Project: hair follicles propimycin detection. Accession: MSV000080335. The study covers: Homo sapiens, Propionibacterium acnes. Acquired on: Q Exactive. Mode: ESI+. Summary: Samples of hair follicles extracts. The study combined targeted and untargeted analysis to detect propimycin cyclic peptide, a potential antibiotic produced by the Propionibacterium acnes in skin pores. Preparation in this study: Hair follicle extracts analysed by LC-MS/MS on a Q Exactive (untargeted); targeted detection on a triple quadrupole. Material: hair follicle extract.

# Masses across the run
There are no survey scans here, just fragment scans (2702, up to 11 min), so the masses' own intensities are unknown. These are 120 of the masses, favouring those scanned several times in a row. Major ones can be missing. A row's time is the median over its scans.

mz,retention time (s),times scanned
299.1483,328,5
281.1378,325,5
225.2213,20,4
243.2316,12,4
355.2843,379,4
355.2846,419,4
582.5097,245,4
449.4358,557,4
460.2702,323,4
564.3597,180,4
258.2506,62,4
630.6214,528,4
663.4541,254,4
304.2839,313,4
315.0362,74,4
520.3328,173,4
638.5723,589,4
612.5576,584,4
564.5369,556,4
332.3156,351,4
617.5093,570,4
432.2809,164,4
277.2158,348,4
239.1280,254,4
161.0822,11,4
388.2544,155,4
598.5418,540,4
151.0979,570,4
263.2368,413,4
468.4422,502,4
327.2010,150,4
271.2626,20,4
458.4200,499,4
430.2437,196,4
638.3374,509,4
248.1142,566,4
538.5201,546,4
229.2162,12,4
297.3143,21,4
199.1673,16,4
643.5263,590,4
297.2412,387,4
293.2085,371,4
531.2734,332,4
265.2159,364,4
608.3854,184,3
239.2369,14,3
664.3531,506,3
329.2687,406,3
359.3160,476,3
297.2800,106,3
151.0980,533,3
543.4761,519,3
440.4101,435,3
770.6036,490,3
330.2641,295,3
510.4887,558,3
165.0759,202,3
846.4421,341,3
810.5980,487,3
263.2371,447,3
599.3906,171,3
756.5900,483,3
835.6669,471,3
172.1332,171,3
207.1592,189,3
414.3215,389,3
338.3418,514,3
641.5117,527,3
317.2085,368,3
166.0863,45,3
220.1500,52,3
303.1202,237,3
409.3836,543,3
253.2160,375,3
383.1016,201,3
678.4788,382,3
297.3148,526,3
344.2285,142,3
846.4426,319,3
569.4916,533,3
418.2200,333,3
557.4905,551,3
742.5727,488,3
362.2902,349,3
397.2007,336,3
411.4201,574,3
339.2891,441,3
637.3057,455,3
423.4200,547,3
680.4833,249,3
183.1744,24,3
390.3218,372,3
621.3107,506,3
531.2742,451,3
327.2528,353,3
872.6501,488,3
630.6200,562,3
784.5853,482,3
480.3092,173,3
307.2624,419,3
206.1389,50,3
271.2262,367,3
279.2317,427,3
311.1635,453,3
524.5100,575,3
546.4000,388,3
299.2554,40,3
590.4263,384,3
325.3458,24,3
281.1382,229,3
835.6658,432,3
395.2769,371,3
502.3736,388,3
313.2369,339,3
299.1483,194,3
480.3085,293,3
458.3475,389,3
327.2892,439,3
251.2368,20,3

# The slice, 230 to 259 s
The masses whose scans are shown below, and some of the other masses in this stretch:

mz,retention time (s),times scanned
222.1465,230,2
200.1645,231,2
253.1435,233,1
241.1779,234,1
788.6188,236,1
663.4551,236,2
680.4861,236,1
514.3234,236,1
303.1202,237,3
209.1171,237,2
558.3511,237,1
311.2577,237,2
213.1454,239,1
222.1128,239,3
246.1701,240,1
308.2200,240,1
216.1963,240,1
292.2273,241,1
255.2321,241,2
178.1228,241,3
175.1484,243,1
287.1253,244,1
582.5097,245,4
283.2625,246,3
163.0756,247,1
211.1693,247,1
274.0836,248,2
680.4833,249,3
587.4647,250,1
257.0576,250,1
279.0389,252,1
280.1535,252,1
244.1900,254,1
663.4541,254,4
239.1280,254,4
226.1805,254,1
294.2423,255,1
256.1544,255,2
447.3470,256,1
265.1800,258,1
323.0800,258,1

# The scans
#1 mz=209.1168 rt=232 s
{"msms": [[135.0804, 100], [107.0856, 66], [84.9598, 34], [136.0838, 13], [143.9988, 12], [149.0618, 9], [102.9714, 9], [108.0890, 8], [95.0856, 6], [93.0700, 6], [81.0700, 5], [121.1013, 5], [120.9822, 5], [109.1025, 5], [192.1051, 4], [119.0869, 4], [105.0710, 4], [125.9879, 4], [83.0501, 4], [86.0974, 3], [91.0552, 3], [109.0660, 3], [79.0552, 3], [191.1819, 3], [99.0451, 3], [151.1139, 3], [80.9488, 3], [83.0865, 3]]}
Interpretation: Ion formula C12H17O3+; adduct and structure open. (p = 0.99).
Fragment ions:
81.0700: C6H9+
93.0700: C7H9+
95.0856: C7H11+
107.0856: C8H11+
135.0804: C9H11O+ (loss of C3H6O2)

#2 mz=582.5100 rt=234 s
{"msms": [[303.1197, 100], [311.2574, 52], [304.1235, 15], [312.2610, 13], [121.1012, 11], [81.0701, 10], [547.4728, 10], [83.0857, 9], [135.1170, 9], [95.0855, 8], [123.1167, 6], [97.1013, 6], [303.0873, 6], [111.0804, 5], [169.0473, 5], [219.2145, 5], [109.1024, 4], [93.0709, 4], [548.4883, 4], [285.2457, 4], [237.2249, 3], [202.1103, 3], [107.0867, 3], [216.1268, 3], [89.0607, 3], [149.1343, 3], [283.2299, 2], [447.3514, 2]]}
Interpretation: The fragments point to diacylglycerol: DG 16:1_16:1, C35H64O5, [M+NH4]+.
Fragment ions:
81.0701: C6H9+
83.0857: C6H11+
95.0855: C7H11+
97.1013: C7H13+
111.0804: C7H11O+
311.2574: C19H35O3+
547.4728: C35H63O4+ (loss of H2O + NH3)

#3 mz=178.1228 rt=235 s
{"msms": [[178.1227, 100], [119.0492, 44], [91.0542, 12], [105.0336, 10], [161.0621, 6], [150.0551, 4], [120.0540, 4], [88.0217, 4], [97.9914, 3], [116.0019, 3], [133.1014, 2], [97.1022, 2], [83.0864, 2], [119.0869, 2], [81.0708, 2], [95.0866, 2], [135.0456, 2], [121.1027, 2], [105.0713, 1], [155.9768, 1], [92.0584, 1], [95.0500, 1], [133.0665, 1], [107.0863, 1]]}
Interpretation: Ion formula C11H16NO+; adduct and structure open. (p = 1.00).
Fragment ions:
81.0708: C6H9+ (loss of C5H7NO)
83.0864: C6H11+ (loss of C5H5NO)
91.0542: C7H7+ (loss of C4H9NO)
105.0336: C7H5O+ (loss of C4H11N)
119.0492: C8H7O+ (loss of C3H9N)
133.1014: C10H13+ (loss of CH3NO)
178.1227: C11H16NO+ (precursor)

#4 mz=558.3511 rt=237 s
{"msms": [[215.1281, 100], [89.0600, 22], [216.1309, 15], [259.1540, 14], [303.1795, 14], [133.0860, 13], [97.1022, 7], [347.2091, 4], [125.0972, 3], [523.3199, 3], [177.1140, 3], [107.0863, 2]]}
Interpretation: Likely formula C25H48O12 ([M+NH4]+, ion C25H52NO12+). (p = 0.98).
Fragment ions:
89.0600: C4H9O2+
133.0860: C6H13O3+
215.1281: C11H19O4+
259.1540: C13H23O5+
303.1795: C15H27O6+
Chance of each structure for C25H48O12 [M+NH4]+:
0.13 O=C(O)CCCCCCCC(=O)OCCOCCOCCOCCOCCOCCOCCOCCO (in silico)
0.09 O=C(CCCCCCCC(=O)OCCOCCOCCOCCO)OCCOCCOCCOCCO (in silico)
0.78 something else

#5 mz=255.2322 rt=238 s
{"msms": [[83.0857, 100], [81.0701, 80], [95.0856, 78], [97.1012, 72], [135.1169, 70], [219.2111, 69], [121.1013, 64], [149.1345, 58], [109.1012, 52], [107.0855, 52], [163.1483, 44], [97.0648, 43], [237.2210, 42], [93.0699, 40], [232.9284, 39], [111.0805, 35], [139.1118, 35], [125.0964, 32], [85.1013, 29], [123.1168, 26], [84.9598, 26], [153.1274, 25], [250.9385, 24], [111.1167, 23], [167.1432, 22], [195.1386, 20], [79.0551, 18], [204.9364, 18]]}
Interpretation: Ion formula C16H31O2+; adduct and structure open. (p = 1.00). Class: Fatty Acyls.
Fragment ions:
79.0551: C6H7+
81.0701: C6H9+
83.0857: C6H11+
85.1013: C6H13+
93.0699: C7H9+
95.0856: C7H11+
97.0648: C6H9O+
97.1012: C7H13+
107.0855: C8H11+
109.1012: C8H13+
111.0805: C7H11O+
111.1167: C8H15+
125.0964: C8H13O+
139.1118: C9H15O+
153.1274: C10H17O+
167.1432: C11H19O+ (loss of C5H12O)
219.2111: C16H27+ (loss of 2 H2O)
237.2210: C16H29O+ (loss of H2O)

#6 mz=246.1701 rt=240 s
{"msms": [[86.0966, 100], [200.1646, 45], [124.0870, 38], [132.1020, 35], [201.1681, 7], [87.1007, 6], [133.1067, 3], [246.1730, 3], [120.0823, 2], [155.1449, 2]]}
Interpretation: Ion formula C12H24NO4+; adduct and structure open. (p = 1.00). Class: Carboxylic acids and derivatives.
Fragment ions:
86.0966: C5H12N+
132.1020: C6H14NO2+
200.1646: C11H22NO2+ (loss of CH2O2)

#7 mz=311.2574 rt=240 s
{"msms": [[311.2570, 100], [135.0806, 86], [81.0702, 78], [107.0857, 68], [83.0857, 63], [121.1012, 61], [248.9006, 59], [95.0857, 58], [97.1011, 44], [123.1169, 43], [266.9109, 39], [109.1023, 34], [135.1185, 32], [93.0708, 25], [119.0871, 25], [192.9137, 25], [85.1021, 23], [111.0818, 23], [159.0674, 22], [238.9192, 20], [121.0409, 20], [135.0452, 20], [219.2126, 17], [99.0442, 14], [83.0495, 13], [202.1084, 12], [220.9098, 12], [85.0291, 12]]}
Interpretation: Ion formula C19H35O3+; adduct and structure open. Possibly formed in the source. (p = 0.99).
Fragment ions:
81.0702: C6H9+
83.0495: C5H7O+
83.0857: C6H11+
85.0291: C4H5O2+
85.1021: C6H13+
93.0708: C7H9+
95.0857: C7H11+
97.1011: C7H13+
99.0442: C5H7O2+
107.0857: C8H11+
135.0806: C9H11O+
311.2570: C19H35O3+ (precursor)

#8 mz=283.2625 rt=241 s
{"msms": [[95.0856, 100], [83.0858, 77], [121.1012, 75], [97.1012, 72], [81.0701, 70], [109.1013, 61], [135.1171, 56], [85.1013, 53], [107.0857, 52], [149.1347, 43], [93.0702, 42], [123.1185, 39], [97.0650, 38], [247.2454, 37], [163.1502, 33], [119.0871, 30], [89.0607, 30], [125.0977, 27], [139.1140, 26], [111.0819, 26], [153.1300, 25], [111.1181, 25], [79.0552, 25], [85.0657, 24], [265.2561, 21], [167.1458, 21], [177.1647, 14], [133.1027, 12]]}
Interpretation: Ion formula C18H35O2+; adduct and structure open. (p = 1.00).
Fragment ions:
79.0552: C6H7+
81.0701: C6H9+
83.0858: C6H11+
85.0657: C5H9O+
85.1013: C6H13+
93.0702: C7H9+
95.0856: C7H11+
97.0650: C6H9O+
97.1012: C7H13+
107.0857: C8H11+
109.1013: C8H13+

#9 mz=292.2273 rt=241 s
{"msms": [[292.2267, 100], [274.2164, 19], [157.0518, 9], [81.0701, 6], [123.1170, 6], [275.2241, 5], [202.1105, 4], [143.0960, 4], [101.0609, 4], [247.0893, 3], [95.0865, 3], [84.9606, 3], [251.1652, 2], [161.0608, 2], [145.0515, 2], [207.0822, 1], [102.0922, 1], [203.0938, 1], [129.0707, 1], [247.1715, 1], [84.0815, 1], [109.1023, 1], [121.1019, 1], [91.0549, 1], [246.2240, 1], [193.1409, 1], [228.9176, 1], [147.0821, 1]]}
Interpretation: Ion formula C18H30NO2+; adduct and structure open. (p = 0.98).
Fragment ions:
81.0701: C6H9+
84.0815: C5H10N+
91.0549: C7H7+
95.0865: C7H11+
102.0922: C5H12NO+
129.0707: C10H9+
274.2164: C18H28NO+ (loss of H2O)
275.2241: C18H29NO+•
292.2267: C18H30NO2+ (precursor)

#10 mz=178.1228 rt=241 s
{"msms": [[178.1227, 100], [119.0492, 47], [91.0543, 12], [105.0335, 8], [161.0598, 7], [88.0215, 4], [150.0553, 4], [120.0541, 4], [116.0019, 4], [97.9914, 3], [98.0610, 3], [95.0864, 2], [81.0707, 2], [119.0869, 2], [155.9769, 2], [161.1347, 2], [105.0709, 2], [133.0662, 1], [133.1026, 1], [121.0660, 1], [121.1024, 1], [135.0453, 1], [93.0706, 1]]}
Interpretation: Ion formula C11H16NO+; adduct and structure open. (p = 1.00).
Fragment ions:
91.0543: C7H7+ (loss of C4H9NO)
95.0864: C7H11+ (loss of C4H5NO)
98.0610: C5H8NO+ (loss of C6H8)
105.0335: C7H5O+ (loss of C4H11N)
119.0492: C8H7O+ (loss of C3H9N)
178.1227: C11H16NO+ (precursor)

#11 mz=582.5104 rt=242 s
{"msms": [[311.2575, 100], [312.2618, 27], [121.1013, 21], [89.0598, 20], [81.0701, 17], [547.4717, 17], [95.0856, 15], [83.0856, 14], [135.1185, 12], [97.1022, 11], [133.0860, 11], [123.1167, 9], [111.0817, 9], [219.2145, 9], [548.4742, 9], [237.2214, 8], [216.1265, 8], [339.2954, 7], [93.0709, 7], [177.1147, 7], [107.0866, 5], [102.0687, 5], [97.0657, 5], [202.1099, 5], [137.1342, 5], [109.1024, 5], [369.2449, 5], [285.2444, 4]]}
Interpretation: The fragments point to diacylglycerol: DG 16:1_16:1, C35H64O5, [M+NH4]+.
Fragment ions:
81.0701: C6H9+
83.0856: C6H11+
95.0856: C7H11+
97.0657: C6H9O+
237.2214: C16H29O+
311.2575: C19H35O3+
547.4717: C35H63O4+ (loss of H2O + NH3)

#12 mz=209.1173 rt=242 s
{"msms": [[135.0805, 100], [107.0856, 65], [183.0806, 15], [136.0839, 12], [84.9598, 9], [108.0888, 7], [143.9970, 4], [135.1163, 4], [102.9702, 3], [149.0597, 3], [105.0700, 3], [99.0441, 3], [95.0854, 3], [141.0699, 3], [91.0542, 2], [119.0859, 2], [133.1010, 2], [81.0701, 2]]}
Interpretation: Ion formula C12H17O3+; adduct and structure open. (p = 0.99).
Fragment ions:
107.0856: C8H11+
135.0805: C9H11O+ (loss of C3H6O2)

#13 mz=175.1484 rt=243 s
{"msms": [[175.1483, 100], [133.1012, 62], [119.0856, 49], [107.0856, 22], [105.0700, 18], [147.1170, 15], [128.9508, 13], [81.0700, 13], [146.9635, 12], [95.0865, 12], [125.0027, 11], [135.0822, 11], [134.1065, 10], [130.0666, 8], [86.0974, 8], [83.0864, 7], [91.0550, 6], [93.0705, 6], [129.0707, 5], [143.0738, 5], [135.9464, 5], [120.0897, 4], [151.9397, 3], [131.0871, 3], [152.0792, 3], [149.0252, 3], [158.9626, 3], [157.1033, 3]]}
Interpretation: Precursor loses C2H4 to 147.1170, C3H6 to 133.1012, C4H8 to 119.0856, C5H8 to 107.0856. Small ions: 147.1170 C11H15+, 133.1012 C10H13+, 119.0856 C9H11+, 107.0856 C8H11+, 105.0700 C8H9+, 93.0705 C7H9+, 91.0550 C7H7+, 83.0864 C6H11+, 81.0700 C6H9+.

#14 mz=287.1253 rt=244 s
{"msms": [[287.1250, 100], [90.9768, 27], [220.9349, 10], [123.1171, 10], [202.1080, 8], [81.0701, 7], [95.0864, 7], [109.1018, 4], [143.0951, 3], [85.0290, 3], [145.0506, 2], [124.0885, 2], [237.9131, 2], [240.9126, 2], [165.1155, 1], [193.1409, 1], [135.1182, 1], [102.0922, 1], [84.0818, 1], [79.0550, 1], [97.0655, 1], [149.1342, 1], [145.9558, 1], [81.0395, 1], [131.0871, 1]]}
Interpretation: Best ion formula, uncertain: C15H20NaO4+. The call may need more than this one scan.

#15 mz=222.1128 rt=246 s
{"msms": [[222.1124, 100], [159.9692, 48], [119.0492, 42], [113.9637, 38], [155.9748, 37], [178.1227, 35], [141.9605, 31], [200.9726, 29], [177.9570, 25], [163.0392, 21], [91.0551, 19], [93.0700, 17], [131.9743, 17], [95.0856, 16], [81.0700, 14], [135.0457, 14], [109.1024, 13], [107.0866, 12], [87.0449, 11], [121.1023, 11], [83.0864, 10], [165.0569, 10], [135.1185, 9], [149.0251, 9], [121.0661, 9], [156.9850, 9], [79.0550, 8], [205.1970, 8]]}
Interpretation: Best ion formula, uncertain: C12H16NO3+.

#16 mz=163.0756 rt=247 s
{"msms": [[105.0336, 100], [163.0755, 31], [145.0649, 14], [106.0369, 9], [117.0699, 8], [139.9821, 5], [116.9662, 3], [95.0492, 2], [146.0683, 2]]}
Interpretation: Ion formula C10H11O2+; adduct and structure open. (p = 1.00).
Fragment ions:
105.0336: C7H5O+ (loss of C3H6O)
117.0699: C9H9+ (loss of CH2O2)
145.0649: C10H9O+ (loss of H2O)
163.0755: C10H11O2+ (precursor)

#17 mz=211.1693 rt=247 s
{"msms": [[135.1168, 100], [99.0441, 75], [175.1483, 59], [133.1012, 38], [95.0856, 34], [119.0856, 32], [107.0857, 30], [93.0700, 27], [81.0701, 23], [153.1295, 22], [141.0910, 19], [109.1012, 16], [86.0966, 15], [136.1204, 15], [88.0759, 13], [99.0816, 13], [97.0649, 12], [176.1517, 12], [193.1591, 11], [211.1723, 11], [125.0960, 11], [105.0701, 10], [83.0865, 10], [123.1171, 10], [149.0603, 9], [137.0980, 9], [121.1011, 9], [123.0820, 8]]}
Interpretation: Precursor loses H2O to 193.1591, 2 H2O to 175.1483. Small ions: 109.1012 C8H13+, 107.0857 C8H11+, 97.0649 C6H9O+, 95.0856 C7H11+, 93.0700 C7H9+, 81.0701 C6H9+.

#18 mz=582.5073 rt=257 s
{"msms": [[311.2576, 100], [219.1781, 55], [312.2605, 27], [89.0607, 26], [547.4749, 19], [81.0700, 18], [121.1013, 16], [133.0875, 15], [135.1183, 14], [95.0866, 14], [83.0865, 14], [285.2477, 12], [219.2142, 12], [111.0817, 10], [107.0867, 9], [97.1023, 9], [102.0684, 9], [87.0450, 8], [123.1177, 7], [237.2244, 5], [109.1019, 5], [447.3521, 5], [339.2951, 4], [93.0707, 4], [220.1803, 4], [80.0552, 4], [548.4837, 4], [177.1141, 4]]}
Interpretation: The fragments point to diacylglycerol: DG 16:1_16:1, C35H64O5, [M+NH4]+.
Fragment ions:
81.0700: C6H9+
83.0865: C6H11+
87.0450: C4H7O2+
93.0707: C7H9+
109.1019: C8H13+
311.2576: C19H35O3+
547.4749: C35H63O4+ (loss of H2O + NH3)

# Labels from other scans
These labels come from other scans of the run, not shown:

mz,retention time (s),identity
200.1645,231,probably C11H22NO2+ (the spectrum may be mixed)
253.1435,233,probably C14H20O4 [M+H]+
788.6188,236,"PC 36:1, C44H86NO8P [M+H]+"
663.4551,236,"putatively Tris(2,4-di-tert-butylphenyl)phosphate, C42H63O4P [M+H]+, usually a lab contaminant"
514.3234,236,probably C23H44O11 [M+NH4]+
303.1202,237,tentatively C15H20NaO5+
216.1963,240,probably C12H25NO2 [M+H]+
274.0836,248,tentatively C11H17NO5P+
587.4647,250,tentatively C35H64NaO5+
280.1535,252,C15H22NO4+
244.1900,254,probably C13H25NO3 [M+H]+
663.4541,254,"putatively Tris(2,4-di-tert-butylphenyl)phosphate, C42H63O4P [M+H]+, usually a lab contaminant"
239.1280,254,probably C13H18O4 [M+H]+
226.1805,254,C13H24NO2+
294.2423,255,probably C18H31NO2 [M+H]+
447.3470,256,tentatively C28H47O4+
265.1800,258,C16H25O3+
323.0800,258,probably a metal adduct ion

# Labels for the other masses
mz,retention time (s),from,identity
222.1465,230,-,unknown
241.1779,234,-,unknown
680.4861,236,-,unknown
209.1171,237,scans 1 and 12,C12H17O3+
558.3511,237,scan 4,probably C25H48O12 [M+NH4]+
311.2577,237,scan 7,C19H35O3+
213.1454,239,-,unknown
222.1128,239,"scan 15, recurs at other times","tentatively C12H16NO3+ (perhaps background, or a peak's tail)"
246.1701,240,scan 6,C12H24NO4+
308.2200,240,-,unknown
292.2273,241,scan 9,C18H30NO2+
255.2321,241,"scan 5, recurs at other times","C16H31O2+ (perhaps background, or a peak's tail)"
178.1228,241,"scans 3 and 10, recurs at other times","C11H16NO+ (perhaps background, or a peak's tail)"
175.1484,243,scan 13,unknown
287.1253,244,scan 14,tentatively C15H20NaO4+
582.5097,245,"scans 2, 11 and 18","DG 16:1_16:1, C35H64O5 [M+NH4]+"
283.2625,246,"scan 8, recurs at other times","C18H35O2+ (perhaps background, or a peak's tail)"
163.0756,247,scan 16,C10H11O2+
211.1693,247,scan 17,unknown
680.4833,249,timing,"probably [M+NH4]+ of the molecule that gives 663.4541 (putatively Tris(2,4-di-tert-butylphenyl)phosphate), usually a lab contaminant"
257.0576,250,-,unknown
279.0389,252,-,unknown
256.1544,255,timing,probably [M+NH4]+ of the molecule that gives 239.1280 (C13H18O4)

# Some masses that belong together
- At 254 s, 2 masses probably come from one molecule, putatively Tris(2,4-di-tert-butylphenyl)phosphate (C42H63O4P), usually a lab contaminant: 663.4541 [M+H]+ and 680.4833 [M+NH4]+.
- At 254 s, 2 masses probably come from one molecule, C13H18O4: 239.1280 [M+H]+ and 256.1544 [M+NH4]+.